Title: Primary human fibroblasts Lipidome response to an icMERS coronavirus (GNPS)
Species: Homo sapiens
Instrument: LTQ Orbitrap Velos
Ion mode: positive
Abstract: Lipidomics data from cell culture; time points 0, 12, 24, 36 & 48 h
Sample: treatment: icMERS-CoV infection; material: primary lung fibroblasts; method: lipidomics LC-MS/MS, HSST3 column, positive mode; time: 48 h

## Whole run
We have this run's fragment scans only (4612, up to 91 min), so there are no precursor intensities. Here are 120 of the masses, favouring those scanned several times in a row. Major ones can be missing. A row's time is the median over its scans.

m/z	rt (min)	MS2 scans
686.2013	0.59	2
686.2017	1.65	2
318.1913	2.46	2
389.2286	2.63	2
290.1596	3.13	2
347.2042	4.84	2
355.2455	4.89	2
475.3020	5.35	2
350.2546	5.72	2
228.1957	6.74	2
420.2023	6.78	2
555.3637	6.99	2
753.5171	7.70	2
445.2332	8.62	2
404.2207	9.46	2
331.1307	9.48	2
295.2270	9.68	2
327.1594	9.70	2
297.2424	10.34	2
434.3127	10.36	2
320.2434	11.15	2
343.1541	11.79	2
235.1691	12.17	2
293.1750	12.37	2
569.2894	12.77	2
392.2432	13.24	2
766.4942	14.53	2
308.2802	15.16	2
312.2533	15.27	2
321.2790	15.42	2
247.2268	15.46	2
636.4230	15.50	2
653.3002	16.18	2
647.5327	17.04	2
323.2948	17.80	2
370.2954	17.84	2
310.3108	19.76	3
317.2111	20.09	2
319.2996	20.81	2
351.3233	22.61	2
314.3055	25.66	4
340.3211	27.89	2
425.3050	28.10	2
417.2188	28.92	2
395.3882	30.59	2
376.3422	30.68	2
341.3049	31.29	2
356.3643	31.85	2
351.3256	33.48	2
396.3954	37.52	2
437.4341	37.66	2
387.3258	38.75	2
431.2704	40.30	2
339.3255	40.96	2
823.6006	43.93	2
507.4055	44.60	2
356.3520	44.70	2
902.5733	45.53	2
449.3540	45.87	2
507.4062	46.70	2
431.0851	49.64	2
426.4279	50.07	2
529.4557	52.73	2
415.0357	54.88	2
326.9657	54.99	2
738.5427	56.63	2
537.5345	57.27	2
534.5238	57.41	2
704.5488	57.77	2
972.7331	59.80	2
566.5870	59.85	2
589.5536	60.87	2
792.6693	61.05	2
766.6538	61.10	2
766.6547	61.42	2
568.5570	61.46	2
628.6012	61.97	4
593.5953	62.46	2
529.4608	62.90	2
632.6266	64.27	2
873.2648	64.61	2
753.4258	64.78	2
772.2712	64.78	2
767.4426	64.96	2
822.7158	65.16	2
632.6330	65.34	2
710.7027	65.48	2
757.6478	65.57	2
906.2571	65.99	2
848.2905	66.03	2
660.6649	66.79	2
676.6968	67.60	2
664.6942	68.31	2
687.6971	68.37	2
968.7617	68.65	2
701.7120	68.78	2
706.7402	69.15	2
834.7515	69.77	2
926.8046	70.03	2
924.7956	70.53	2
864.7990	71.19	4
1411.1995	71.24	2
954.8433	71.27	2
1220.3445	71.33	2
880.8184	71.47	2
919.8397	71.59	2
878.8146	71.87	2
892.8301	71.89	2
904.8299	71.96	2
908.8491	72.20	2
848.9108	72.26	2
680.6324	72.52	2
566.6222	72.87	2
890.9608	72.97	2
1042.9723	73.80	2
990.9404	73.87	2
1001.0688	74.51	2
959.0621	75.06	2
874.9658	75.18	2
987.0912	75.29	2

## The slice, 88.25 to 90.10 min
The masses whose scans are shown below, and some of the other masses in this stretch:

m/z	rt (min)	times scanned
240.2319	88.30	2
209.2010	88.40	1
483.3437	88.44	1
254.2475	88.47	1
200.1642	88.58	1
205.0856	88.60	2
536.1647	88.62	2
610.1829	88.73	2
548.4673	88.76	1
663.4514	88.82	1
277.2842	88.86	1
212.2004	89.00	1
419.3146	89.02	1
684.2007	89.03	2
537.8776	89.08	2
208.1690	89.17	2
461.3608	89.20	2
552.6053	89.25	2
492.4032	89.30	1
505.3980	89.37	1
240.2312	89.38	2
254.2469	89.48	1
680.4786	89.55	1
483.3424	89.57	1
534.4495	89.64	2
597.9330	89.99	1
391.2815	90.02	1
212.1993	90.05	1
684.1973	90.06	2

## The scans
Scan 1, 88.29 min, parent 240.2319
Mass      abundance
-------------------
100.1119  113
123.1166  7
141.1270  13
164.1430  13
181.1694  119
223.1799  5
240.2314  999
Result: Ion formula probably C15H30NO+.

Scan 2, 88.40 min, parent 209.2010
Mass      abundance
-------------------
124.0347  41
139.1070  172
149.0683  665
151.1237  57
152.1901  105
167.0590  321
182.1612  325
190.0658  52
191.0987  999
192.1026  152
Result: The ion is C13H25N2+. A better scan would help confirm this. Much of the strong signal is not assigned to this ion.

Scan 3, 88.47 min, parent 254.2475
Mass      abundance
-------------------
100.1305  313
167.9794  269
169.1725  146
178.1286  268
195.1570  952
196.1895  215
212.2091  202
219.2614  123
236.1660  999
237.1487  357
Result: Ion formula probably C16H32NO+. A better scan would help confirm this. Much of the strong signal is not assigned to this ion.

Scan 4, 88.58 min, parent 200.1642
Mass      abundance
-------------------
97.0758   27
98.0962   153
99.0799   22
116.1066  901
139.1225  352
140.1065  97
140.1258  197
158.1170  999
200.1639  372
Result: Ion C11H22NO2+, likely [M+H]+ of C11H21NO2; structure open.
Peak assignments: 98.0962 C6H12N+; 116.1066 C6H14NO+ (loss of C5H8O); 140.1065 C8H14NO+ (loss of C3H8O); 158.1170 C8H16NO2+ (loss of C3H6); 200.1639 C11H22NO2+ precursor

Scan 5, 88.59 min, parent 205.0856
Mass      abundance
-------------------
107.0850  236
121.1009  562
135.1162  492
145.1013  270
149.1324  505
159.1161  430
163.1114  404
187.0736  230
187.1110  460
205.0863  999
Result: The ion is C12H13O3+.

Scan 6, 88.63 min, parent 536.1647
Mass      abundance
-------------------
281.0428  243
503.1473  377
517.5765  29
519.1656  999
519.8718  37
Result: Likely siloxane background ion. A better scan would help confirm this.

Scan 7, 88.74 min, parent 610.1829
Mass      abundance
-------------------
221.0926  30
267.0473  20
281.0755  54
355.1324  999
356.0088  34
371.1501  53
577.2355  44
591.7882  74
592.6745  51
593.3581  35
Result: Likely siloxane background ion. A better scan would help confirm this.

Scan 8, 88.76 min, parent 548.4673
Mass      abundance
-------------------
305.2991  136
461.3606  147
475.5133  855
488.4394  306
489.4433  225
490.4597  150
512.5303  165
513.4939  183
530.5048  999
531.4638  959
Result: Ion formula probably C34H62NO4+.

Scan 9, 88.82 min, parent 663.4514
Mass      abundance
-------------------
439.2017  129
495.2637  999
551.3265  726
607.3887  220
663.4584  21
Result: [M+H]+ of C42H63O4P; probably Tris(2,4-di-tert-butylphenyl)phosphate, CC(C)(C)c1ccc(OP(=O)(Oc2ccc(C(C)(C)C)cc2C(C)(C)C)Oc2ccc(C(C)(C)C)cc2C(C)(C)C)c(C(C)(C)C)c1 or a near isomer. Likely class: Organic phosphoric acids and derivatives.
Peak assignments: 439.2017 C26H32O4P+; 495.2637 C30H40O4P+; 551.3265 C34H48O4P+; 607.3887 C38H56O4P+ (loss of C4H8); 663.4584 C42H64O4P+ precursor
Candidates for C42H63O4P [M+H]+, with the chance of each: Tris(2,4-di-tert-butylphenyl)phosphate, CC(C)(C)c1ccc(OP(=O)(Oc2ccc(C(C)(C)C)cc2C(C)(C)C)Oc2ccc(C(C)(C)C)cc2C(C)(C)C)c(C(C)(C)C)c1: 49%; tris(3,5-ditert-butylphenyl) phosphate, CC(C)(C)c1cc(OP(=O)(Oc2cc(C(C)(C)C)cc(C(C)(C)C)c2)Oc2cc(C(C)(C)C)cc(C(C)(C)C)c2)cc(C(C)(C)C)c1: 4%; not listed: 47%

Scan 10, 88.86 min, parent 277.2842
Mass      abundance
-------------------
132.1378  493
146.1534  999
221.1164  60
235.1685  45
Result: Fragments with one fitting formula: 146.1534 C8H20NO+, 132.1378 C7H18NO+.

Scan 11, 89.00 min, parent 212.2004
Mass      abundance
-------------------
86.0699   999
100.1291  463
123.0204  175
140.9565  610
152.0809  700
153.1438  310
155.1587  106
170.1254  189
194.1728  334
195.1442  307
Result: Ion formula probably C13H26NO+. Much of the strong signal is not assigned to this ion.

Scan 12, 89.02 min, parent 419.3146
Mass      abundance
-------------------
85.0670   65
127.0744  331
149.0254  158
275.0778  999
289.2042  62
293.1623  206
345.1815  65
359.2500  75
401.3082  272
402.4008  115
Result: Ion formula probably C26H43O4+. Much of the strong signal is not assigned to this ion.

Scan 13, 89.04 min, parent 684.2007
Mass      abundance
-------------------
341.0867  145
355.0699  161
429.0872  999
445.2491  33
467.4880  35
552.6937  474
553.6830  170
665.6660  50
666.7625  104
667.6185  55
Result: Likely siloxane background ion. A better scan would help confirm this.

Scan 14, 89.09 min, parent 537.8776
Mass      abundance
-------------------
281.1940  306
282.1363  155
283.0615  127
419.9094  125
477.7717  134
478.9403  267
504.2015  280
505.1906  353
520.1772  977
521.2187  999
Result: Likely inorganic or metal-containing ion. A better scan would help confirm this.

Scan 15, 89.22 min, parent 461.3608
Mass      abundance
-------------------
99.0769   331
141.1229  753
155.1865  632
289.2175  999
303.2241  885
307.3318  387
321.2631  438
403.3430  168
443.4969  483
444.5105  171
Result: Ion formula probably C29H49O4+. A better scan would help confirm this. Much of the strong signal is not assigned to this ion.

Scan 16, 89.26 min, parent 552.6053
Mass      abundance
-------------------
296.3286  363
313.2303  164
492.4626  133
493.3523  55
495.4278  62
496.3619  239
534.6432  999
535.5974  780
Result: Ion formula probably C37H78NO+.

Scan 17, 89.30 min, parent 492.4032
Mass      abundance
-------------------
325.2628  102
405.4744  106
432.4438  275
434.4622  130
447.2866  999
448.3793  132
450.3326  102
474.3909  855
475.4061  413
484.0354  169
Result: Ion formula probably C30H54NO4+.

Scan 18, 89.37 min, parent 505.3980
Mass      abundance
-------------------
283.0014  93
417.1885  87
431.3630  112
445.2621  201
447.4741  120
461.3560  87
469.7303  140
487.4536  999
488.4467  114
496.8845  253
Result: Ion formula probably C30H53N2O4+. A better scan would help confirm this. Much of the strong signal is not assigned to this ion.

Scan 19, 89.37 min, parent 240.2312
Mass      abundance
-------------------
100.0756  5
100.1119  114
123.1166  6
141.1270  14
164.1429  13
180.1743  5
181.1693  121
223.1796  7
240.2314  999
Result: Ion formula probably C15H30NO+.

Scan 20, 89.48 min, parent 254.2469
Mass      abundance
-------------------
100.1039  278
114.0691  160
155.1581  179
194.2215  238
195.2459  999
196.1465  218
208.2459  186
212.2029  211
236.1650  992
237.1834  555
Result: Ion formula probably C16H32NO+. A better scan would help confirm this. Much of the strong signal is not assigned to this ion.

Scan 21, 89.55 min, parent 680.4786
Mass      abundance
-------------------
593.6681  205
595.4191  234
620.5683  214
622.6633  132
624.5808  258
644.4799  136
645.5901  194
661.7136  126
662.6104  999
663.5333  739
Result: Ion formula probably C42H67NO4P+. This ion alone may not settle the call. Much of the strong signal is not assigned to this ion.

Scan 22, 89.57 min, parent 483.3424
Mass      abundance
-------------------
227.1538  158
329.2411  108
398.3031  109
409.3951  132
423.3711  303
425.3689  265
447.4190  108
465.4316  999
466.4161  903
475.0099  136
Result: Ion formula probably C29H48NaO4+. This ion alone may not settle the call.

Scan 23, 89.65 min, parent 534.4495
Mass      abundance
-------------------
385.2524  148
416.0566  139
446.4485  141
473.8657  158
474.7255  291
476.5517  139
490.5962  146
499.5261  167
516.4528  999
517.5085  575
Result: Ion formula probably C33H60NO4+. A better scan would help confirm this.

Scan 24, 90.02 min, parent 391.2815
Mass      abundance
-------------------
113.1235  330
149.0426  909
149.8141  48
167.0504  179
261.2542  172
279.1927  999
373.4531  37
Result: Likely siloxane background ion.

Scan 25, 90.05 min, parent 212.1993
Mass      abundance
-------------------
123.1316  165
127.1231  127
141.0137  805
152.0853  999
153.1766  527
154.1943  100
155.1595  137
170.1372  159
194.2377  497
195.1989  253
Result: Ion formula probably C13H26NO+. A better scan would help confirm this. Much of the strong signal is not assigned to this ion.

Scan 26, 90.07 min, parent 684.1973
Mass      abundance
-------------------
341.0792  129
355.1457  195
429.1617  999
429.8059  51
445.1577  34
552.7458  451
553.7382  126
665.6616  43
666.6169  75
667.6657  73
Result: Likely siloxane background ion. A better scan would help confirm this.

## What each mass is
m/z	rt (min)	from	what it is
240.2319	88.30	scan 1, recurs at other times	tentatively C15H30NO+ (perhaps background, or a peak's tail)
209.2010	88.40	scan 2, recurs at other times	probably C13H25N2+ (the spectrum may be mixed) (perhaps background, or a peak's tail)
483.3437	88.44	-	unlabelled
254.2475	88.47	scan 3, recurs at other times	tentatively C16H32NO+ (the spectrum may be mixed) (perhaps background, or a peak's tail)
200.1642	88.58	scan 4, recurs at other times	probably C11H21NO2 [M+H]+ (perhaps background, or a peak's tail)
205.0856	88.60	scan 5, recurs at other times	probably C12H13O3+ (perhaps background, or a peak's tail)
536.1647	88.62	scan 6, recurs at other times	probably a siloxane background ion (perhaps background, or a peak's tail)
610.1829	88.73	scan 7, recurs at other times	probably a siloxane background ion (perhaps background, or a peak's tail)
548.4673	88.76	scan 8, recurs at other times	tentatively C34H62NO4+ (perhaps background, or a peak's tail)
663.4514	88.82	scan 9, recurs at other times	likely Tris(2,4-di-tert-butylphenyl)phosphate or an isomer, C42H63O4P [M+H]+, usually a lab contaminant (perhaps background, or a peak's tail)
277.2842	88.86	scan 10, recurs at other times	unlabelled (perhaps background, or a peak's tail)
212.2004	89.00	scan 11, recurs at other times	tentatively C13H26NO+ (the spectrum may be mixed) (perhaps background, or a peak's tail)
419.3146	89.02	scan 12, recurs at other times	tentatively C26H43O4+ (the spectrum may be mixed) (perhaps background, or a peak's tail)
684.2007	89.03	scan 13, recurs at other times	probably a siloxane background ion (perhaps background, or a peak's tail)
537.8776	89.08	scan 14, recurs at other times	probably an inorganic or metal-containing ion (perhaps background, or a peak's tail)
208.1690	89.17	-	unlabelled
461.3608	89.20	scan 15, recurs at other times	tentatively C29H49O4+ (the spectrum may be mixed) (perhaps background, or a peak's tail)
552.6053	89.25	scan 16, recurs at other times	tentatively C37H78NO+ (perhaps background, or a peak's tail)
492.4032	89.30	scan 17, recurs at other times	tentatively C30H54NO4+ (perhaps background, or a peak's tail)
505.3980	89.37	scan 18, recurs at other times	tentatively C30H53N2O4+ (the spectrum may be mixed) (perhaps background, or a peak's tail)
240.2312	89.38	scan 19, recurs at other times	tentatively C15H30NO+ (perhaps background, or a peak's tail)
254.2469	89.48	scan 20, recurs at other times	tentatively C16H32NO+ (the spectrum may be mixed) (perhaps background, or a peak's tail)
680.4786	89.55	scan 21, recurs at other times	tentatively C42H67NO4P+ (the spectrum may be mixed) (perhaps background, or a peak's tail)
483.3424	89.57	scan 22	tentatively C29H48NaO4+
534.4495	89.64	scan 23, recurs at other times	tentatively C33H60NO4+ (perhaps background, or a peak's tail)
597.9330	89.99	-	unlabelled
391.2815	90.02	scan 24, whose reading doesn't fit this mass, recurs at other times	unlabelled (perhaps background, or a peak's tail)
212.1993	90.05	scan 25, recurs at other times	tentatively C13H26NO+ (the spectrum may be mixed) (perhaps background, or a peak's tail)
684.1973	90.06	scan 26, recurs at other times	probably a siloxane background ion (perhaps background, or a peak's tail)